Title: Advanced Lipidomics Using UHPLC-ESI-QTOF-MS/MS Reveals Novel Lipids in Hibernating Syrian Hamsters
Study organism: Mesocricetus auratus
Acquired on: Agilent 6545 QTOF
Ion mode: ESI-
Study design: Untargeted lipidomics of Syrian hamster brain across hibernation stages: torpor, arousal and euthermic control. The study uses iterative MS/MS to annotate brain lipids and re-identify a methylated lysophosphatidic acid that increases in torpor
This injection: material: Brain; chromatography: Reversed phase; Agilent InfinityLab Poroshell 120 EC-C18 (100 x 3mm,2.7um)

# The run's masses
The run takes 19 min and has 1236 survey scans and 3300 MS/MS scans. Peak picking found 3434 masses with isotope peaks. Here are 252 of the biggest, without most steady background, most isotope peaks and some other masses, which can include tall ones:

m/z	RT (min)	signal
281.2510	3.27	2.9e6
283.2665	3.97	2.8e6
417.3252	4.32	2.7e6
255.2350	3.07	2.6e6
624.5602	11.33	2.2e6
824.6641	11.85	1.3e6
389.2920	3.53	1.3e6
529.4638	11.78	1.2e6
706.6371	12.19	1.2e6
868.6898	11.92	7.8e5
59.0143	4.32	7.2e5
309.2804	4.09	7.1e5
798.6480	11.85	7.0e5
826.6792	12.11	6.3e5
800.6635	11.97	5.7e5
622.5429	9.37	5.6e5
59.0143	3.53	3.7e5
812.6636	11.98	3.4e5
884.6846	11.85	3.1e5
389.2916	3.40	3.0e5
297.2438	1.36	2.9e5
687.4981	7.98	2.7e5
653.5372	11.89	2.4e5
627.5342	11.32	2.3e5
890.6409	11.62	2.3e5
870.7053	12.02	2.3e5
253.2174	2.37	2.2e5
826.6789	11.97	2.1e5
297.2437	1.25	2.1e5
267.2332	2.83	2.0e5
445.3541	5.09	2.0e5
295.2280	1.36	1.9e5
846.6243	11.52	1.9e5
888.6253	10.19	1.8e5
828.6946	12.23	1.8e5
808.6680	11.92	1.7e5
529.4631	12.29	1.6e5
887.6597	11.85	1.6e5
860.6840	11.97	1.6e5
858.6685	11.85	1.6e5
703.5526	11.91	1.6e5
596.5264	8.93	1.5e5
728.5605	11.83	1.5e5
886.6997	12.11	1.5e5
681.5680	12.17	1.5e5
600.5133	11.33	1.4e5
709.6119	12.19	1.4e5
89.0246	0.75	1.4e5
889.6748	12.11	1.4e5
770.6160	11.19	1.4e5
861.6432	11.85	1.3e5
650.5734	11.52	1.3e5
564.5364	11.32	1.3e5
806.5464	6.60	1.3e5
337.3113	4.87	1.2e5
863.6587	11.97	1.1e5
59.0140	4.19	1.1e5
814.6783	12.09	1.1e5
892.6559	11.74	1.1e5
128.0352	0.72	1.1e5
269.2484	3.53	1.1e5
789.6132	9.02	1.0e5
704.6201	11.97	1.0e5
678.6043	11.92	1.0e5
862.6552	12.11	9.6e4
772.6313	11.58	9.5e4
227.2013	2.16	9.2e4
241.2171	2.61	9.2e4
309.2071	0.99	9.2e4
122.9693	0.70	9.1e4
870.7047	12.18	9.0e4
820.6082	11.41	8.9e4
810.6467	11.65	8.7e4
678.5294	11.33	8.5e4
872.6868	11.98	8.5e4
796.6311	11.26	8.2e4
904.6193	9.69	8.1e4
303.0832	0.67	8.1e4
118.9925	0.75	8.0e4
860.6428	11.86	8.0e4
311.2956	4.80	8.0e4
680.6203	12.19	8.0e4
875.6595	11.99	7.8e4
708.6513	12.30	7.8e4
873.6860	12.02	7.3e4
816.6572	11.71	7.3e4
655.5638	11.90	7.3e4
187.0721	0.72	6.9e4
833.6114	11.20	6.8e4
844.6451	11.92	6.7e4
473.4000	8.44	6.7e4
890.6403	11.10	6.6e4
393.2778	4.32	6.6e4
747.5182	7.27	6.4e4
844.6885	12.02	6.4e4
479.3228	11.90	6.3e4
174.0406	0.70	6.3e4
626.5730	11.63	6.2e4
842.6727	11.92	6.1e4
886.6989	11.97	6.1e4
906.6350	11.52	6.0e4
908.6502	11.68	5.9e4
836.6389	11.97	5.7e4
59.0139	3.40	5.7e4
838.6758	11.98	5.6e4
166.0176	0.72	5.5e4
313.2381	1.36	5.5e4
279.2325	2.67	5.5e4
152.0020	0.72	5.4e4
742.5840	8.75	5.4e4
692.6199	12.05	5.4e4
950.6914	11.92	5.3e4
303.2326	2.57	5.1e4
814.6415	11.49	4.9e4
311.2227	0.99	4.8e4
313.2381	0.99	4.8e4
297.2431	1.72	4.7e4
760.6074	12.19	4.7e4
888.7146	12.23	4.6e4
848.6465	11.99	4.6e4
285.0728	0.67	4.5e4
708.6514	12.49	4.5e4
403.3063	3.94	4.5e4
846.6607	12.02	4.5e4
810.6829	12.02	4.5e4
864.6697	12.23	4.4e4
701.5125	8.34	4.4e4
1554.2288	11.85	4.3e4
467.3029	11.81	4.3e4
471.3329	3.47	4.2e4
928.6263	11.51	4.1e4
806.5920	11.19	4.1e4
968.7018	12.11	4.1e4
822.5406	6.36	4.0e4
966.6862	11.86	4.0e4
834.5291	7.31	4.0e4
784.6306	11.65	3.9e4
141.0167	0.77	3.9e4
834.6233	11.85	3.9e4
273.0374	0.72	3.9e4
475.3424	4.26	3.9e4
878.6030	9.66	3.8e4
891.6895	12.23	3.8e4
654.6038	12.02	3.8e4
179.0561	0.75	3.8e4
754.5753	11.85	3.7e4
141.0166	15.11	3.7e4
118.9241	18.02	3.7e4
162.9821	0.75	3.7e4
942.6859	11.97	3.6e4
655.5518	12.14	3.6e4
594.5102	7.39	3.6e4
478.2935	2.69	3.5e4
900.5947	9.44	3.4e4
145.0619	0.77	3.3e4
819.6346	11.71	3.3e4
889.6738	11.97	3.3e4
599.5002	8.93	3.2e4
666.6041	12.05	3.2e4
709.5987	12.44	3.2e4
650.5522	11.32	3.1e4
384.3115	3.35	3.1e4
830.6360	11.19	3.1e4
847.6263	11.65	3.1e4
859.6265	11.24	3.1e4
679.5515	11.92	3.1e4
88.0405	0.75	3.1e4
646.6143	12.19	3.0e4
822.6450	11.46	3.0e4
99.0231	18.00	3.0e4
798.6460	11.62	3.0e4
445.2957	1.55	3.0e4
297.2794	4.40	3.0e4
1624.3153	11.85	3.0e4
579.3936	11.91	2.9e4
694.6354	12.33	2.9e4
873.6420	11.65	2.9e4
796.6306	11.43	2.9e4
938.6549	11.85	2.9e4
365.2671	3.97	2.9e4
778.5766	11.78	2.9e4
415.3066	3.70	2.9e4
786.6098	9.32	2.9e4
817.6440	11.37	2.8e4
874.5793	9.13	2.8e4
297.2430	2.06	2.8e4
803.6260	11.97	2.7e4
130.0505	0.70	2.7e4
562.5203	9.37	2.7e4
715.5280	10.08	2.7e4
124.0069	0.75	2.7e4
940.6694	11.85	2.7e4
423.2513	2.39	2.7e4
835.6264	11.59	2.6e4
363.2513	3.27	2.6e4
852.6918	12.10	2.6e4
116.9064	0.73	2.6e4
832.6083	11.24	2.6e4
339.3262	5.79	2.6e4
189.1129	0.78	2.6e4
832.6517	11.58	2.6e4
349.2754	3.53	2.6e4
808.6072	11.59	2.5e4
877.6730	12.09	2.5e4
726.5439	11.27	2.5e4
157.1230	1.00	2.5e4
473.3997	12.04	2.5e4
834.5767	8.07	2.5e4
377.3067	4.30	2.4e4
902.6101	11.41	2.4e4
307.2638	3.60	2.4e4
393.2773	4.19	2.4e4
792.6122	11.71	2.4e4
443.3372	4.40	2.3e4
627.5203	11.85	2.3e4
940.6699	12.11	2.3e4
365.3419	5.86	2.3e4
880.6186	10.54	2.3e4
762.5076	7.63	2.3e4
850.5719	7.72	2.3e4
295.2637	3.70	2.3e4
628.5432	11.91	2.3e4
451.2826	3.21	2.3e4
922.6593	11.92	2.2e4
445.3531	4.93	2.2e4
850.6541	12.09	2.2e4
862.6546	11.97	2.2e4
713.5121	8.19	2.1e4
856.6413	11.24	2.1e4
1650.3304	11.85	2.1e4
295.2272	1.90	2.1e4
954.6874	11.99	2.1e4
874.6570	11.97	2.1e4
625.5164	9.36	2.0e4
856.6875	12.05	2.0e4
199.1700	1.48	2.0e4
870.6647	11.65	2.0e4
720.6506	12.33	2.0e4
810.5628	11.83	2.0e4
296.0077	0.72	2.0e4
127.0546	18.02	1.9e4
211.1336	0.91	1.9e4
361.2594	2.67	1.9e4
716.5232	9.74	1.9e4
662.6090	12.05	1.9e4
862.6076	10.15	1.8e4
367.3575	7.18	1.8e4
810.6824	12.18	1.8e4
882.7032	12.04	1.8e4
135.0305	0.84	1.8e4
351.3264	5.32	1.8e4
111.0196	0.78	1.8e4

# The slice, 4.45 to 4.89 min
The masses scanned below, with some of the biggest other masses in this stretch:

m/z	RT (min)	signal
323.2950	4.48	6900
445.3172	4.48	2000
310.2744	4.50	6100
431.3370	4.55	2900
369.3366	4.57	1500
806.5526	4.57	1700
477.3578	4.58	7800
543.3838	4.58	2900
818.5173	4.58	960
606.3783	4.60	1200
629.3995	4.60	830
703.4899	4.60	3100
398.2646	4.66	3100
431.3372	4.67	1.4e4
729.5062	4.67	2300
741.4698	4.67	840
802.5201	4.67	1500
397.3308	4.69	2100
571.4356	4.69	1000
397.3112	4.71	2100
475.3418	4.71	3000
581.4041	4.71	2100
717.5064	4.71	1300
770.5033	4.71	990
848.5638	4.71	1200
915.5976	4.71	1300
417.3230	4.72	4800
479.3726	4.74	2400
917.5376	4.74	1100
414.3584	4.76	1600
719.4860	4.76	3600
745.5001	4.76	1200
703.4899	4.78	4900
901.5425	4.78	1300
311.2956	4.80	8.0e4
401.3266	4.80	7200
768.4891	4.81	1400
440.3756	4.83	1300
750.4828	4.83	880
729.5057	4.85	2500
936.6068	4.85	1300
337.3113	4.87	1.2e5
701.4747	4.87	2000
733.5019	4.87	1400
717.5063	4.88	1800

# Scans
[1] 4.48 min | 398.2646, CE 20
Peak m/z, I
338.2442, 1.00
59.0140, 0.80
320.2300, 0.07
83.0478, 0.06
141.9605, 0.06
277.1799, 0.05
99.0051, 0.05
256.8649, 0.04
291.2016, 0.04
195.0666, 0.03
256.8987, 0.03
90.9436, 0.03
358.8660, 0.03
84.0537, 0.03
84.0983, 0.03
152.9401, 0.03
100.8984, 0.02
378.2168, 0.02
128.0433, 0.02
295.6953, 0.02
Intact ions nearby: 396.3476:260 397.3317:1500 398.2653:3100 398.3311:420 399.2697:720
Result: Precursor loses C2H4O2 to 338.2442. Small ions: 59.0140 C2H3O2-. Ranked ion formulas (unconfirmed): C20H36N3O5- 0.34.

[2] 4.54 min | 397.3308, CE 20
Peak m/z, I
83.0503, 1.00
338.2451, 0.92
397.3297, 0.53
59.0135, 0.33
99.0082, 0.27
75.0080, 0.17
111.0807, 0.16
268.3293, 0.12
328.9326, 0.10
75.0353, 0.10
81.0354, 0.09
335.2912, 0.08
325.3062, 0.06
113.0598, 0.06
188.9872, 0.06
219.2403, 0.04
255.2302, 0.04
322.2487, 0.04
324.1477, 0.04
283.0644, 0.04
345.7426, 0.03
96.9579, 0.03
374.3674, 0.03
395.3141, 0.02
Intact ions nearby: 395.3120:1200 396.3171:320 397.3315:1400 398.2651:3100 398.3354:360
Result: Ion formula probably C24H45O4-. Estimated probability 0.87.
Annotated peaks:
- 59.0135: C2H3O2-
- 75.0080: C2H3O3-
- 83.0503: C5H7O-
- 99.0082: C4H3O3-
- 111.0807: C7H11O-
- 113.0598: C6H9O2-
- 397.3297: precursor

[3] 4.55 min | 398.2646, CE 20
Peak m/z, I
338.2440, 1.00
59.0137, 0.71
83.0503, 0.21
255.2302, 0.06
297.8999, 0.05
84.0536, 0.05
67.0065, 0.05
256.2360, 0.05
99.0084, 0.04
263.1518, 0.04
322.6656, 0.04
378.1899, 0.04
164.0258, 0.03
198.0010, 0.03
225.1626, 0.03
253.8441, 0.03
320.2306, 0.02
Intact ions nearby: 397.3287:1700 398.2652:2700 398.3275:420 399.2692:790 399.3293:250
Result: Ion formula probably C20H36N3O5-. A better scan would help confirm this. Estimated probability 0.88.
Annotated peaks:
- 59.0137: C2H3O2-
- 83.0503: C5H7O-
- 99.0084: C4H3O3-
- 338.2440: C18H32N3O3- (C2H4O2 lost)

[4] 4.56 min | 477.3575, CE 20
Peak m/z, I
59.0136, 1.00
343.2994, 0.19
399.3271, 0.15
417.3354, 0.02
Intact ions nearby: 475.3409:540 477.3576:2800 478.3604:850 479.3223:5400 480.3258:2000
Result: The ion is C29H49O5-. Estimated probability 0.99. Likely class: Steroids and steroid derivatives.
Annotated peaks:
- 59.0136: C2H3O2-
- 343.2994: C24H39O- (C5H10O4 lost)
- 399.3271: C27H43O2- (C2H6O3 lost)
Possible structures (probability):
- cholestan-6-oxo-3,5-diol (LMST01010126), CC(C)CCCC(C)C1CCC2C3CC(=O)C4(O)CC(O)CCC4(C)C3CCC12C as [M+CH3COO]-, p=0.26
- CC(=O)OCC(C)CCCC(C)C1CCC2C3CC(O)C4(O)CC(O)CCC4(C)C3CCC12C as [M-H]-, p=0.04
- not listed, p=0.70

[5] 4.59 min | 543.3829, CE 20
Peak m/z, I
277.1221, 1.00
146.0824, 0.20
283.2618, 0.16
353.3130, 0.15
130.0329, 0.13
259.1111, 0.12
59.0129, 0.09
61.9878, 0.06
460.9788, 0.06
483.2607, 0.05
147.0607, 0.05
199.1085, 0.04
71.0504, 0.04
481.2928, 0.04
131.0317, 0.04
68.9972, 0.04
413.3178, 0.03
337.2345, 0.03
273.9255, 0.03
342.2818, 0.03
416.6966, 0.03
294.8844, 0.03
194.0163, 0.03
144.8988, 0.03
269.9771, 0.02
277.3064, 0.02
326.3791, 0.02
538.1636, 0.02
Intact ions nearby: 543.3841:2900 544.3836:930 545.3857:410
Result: Likely formula C29H56N2O5S ([M-H]-, ion C29H55N2O5S-). Estimated probability 0.81.
Annotated peaks:
- 59.0129: C2H3O2-
- 71.0504: C4H7O-
- 130.0329: C5H8NOS-
- 146.0824: C6H12NO3-
- 199.1085: C9H15N2O3-
Possible structures for C29H56N2O5S [M-H]- (probability):
- CCCCCCCCCCCCCCCCCC(=O)SCCNC(=O)CCNC(=O)C(O)C(C)(C)CO (in silico), p=0.17
- not listed, p=0.83

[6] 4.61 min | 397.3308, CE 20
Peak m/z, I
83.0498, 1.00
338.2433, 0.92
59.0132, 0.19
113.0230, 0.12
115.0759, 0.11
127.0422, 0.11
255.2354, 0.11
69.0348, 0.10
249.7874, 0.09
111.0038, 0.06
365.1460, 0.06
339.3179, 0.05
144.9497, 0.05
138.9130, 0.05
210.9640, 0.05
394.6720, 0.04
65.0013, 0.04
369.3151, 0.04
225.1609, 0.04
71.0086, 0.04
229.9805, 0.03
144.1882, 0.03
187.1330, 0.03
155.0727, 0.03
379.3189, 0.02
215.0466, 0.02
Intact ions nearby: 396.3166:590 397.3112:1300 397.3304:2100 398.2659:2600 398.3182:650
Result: Likely formula C24H46O4 ([M-H]-, ion C24H45O4-). Estimated probability 0.74.
Annotated peaks:
- 59.0132: C2H3O2-
- 69.0348: C4H5O-
- 83.0498: C5H7O-
- 115.0759: C6H11O2-
Possible structures for C24H46O4 [M-H]- (probability):
- CC(CCC(COC(=O)CCCCC(=O)O)C(C)CC(C)(C)C)CC(C)(C)C, p=0.14
- 6-octadecoxy-6-oxohexanoic acid, CCCCCCCCCCCCCCCCCCOC(=O)CCCCC(=O)O, p=0.13
- 6-(16-methylheptadecoxy)-6-oxohexanoic acid, CC(C)CCCCCCCCCCCCCCCOC(=O)CCCCC(=O)O, p=0.04
- not listed, p=0.69

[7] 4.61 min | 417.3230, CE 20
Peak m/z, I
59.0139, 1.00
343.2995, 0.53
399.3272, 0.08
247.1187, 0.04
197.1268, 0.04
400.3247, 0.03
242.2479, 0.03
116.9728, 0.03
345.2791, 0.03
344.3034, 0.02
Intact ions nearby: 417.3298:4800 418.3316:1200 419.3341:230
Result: Small ions: 59.0139 C2H3O2-. Ranked ion formulas (unconfirmed): C24H41N4O2- 0.21.

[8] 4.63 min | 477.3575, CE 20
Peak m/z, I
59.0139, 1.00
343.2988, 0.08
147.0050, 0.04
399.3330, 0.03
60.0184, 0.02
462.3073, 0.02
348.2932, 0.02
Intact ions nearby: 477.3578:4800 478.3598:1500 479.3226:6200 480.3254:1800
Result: The ion is C29H49O5-. Estimated probability 0.99.
Annotated peaks:
- 59.0139: C2H3O2-
- 343.2988: C24H39O- (C5H10O4 lost)
Possible structures (probability):
- cholestan-6-oxo-3,5-diol (LMST01010126), CC(C)CCCC(C)C1CCC2C3CC(=O)C4(O)CC(O)CCC4(C)C3CCC12C as [M+CH3COO]-, p=0.26
- CC(=O)OCC(C)CCCC(C)C1CCC2C3CC(O)C4(O)CC(O)CCC4(C)C3CCC12C as [M-H]-, p=0.04
- not listed, p=0.70

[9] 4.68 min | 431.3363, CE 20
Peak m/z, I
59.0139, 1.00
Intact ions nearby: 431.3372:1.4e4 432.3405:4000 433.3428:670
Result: Ion formula probably C24H47O6-. Estimated probability 0.58.
Annotated peaks:
- 59.0139: C2H3O2-

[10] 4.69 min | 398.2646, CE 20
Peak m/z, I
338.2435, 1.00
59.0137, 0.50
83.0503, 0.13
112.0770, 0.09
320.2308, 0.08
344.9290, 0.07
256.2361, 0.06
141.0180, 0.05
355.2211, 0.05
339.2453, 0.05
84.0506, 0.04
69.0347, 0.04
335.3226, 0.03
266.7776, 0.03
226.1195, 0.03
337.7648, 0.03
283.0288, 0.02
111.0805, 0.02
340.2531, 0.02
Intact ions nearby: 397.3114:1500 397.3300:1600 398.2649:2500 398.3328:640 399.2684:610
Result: Ion formula probably C20H36N3O5-. Estimated probability 0.89.
Annotated peaks:
- 59.0137: C2H3O2-
- 83.0503: C5H7O-
- 112.0770: C6H10NO-
- 338.2435: C18H32N3O3- (C2H4O2 lost)

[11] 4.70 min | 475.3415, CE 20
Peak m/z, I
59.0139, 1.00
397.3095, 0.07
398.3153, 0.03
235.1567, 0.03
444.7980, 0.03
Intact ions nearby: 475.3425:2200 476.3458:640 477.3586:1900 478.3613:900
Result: Ion formula probably C29H47O5-. Estimated probability 0.77.
Annotated peaks:
- 59.0139: C2H3O2-
- 397.3095: C27H41O2- (C2H6O3 lost)

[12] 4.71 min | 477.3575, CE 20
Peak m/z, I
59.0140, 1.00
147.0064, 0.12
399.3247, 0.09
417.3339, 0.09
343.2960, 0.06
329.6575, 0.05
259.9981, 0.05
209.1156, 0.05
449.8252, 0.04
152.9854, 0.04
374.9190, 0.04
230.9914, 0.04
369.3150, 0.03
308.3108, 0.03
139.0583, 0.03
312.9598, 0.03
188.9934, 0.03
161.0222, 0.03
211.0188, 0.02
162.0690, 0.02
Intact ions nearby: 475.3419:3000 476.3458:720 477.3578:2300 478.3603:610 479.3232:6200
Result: Small ions: 59.0140 C2H3O2-. Ranked ion formulas (unconfirmed): C23H50N4O4P- 0.53. Top candidate: [M-H]- of C23H51N4O4P.

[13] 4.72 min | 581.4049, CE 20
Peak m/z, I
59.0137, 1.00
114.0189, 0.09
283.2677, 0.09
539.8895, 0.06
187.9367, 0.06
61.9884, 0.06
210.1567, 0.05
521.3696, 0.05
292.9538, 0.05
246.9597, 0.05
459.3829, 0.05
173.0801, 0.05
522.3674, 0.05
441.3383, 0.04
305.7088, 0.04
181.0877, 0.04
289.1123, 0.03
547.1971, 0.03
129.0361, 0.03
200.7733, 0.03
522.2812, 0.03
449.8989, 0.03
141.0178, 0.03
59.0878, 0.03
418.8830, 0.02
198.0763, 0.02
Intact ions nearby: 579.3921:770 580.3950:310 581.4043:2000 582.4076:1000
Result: Ion formula probably C33H57O8-. Estimated probability 0.58.
Annotated peaks:
- 59.0137: C2H3O2-
- 459.3829: C30H51O3- (C3H6O5 lost)

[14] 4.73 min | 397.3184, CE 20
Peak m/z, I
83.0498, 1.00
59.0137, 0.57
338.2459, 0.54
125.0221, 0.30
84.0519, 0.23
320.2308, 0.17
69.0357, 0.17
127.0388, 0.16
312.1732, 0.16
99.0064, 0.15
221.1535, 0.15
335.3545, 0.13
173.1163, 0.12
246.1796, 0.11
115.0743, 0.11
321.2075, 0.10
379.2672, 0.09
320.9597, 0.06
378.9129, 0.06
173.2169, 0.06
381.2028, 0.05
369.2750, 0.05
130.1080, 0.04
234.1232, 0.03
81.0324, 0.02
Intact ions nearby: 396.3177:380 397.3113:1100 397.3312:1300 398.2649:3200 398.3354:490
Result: Precursor loses C3H9N to 338.2459. Small ions: 59.0137 C2H3O2-.

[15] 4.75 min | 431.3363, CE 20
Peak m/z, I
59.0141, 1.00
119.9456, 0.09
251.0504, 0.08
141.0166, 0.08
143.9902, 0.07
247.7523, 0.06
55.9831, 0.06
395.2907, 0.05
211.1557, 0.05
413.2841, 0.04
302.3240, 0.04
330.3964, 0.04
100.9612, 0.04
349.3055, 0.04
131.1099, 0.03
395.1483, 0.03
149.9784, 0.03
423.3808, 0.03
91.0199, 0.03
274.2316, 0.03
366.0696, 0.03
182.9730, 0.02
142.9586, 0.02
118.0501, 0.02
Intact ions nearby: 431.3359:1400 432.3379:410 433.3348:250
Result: Ion formula probably C24H47O6-. Estimated probability 0.69.
Annotated peaks:
- 59.0141: C2H3O2-

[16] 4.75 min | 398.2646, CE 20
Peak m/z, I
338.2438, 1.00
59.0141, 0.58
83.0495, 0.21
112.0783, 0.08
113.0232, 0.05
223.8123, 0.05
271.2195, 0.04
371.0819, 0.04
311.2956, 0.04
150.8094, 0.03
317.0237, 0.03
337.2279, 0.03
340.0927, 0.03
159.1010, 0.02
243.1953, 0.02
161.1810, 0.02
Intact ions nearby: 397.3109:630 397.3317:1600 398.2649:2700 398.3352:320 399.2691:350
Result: Ion formula probably C20H36N3O5-. A better scan would help confirm this. Estimated probability 0.88.
Annotated peaks:
- 59.0141: C2H3O2-
- 83.0495: C5H7O-
- 338.2438: C18H32N3O3- (C2H4O2 lost)

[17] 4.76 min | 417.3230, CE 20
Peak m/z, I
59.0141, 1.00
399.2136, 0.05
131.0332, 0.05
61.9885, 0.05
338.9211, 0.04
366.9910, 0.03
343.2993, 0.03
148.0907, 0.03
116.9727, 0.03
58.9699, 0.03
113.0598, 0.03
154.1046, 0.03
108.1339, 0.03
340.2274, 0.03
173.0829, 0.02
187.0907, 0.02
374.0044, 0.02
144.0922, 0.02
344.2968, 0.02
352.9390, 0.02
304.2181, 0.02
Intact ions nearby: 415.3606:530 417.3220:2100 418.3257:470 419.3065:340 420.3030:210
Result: Small ions: 59.0141 C2H3O2-. Ranked ion formulas (unconfirmed): C23H45O6- 0.32; C24H41N4O2- 0.11.

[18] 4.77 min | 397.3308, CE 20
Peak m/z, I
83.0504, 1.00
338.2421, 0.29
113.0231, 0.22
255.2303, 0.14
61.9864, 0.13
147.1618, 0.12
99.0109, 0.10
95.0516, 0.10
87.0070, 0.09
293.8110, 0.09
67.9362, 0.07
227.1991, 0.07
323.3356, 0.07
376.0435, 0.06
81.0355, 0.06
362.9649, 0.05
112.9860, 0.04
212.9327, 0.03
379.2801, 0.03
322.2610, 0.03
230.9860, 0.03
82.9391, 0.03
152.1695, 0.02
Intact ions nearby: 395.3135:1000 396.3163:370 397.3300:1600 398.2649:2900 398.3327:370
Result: Ion formula probably C24H45O4-. Estimated probability 0.81.
Annotated peaks:
- 83.0504: C5H7O-

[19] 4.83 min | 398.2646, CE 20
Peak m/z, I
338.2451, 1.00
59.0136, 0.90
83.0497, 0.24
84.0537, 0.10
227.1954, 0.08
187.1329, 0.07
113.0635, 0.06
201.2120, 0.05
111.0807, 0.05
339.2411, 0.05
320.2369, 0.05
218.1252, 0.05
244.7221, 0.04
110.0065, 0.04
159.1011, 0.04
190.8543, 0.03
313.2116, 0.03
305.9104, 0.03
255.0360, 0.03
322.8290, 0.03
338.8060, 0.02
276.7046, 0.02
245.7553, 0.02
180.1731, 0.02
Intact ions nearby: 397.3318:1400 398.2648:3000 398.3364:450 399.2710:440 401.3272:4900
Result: Ion formula probably C20H36N3O5-. A better scan would help confirm this. Estimated probability 0.88.
Annotated peaks:
- 59.0136: C2H3O2-
- 83.0497: C5H7O-
- 111.0807: C7H11O-
- 187.1329: C10H19O3-
- 338.2451: C18H32N3O3- (C2H4O2 lost)

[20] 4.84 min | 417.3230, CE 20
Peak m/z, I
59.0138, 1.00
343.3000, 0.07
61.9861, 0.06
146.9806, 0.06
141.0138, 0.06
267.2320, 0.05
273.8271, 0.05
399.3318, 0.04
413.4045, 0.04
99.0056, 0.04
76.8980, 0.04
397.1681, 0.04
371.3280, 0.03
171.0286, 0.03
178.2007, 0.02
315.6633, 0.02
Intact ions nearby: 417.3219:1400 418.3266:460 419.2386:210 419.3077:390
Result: Small ions: 59.0138 C2H3O2-. Ranked ion formulas (unconfirmed): C23H45O6- 0.14; C24H41N4O2- 0.10.

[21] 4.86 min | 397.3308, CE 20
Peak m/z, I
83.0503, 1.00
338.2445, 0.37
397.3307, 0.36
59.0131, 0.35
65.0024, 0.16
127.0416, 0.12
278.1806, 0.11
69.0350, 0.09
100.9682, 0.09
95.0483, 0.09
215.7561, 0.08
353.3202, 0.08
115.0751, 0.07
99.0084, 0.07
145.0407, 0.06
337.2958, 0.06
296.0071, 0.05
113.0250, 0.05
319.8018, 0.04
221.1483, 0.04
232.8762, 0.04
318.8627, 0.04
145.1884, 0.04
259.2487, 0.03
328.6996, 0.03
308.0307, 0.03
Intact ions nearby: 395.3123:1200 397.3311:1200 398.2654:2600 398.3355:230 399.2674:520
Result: Ion formula probably C24H45O4-. Estimated probability 0.83. Likely class: Fatty Acyls.
Annotated peaks:
- 59.0131: C2H3O2-
- 65.0024: C4HO-
- 69.0350: C4H5O-
- 83.0503: C5H7O-
- 99.0084: C4H3O3-
- 113.0250: C5H5O3-
- 397.3307: precursor
Possible structures for C24H46O4 [M-H]- (probability):
- 6-octadecoxy-6-oxohexanoic acid, CCCCCCCCCCCCCCCCCCOC(=O)CCCCC(=O)O, p=0.14
- 6-oxo-6-(2-pentyltridecoxy)hexanoic acid, CCCCCCCCCCCC(CCCCC)COC(=O)CCCCC(=O)O, p=0.04
- 6-(16-methylheptadecoxy)-6-oxohexanoic acid, CC(C)CCCCCCCCCCCCCCCOC(=O)CCCCC(=O)O, p=0.03
- not listed, p=0.79

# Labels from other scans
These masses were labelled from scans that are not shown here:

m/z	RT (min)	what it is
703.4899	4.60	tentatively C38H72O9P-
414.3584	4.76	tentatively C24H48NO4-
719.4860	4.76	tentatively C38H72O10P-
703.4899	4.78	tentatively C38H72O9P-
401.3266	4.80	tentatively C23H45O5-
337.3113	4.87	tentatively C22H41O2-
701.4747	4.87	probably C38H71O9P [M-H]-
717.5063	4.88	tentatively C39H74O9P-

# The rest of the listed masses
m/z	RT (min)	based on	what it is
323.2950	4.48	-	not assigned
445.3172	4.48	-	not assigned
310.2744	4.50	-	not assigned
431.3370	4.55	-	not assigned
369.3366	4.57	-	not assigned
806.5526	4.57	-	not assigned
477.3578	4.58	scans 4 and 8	C29H49O5-
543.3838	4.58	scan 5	probably C29H56N2O5S [M-H]-
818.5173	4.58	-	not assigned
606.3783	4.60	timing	probably [M+NO3]- of the molecule that gives 543.3838 (C29H56N2O5S)
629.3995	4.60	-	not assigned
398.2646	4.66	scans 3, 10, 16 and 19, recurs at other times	tentatively C20H36N3O5- (perhaps background, or a peak's tail)
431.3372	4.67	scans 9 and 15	tentatively C24H47O6-
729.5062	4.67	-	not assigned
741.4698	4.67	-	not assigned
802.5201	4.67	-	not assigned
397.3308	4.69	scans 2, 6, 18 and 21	probably C24H46O4 [M-H]-
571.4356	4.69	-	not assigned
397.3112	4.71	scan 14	not assigned
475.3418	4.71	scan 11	tentatively C29H47O5-
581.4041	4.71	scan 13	tentatively C33H57O8-
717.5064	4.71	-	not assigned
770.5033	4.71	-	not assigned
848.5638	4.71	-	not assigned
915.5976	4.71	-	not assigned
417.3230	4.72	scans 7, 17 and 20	not assigned
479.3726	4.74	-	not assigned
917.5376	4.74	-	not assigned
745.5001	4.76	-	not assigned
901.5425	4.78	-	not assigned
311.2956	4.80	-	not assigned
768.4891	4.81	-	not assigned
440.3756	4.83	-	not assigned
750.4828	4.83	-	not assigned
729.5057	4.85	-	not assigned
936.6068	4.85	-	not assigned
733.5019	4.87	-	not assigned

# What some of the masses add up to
- At 4.58 min, 2 masses probably come from one molecule, C29H56N2O5S: 543.3838 [M-H]- and 606.3783 [M+NO3]-.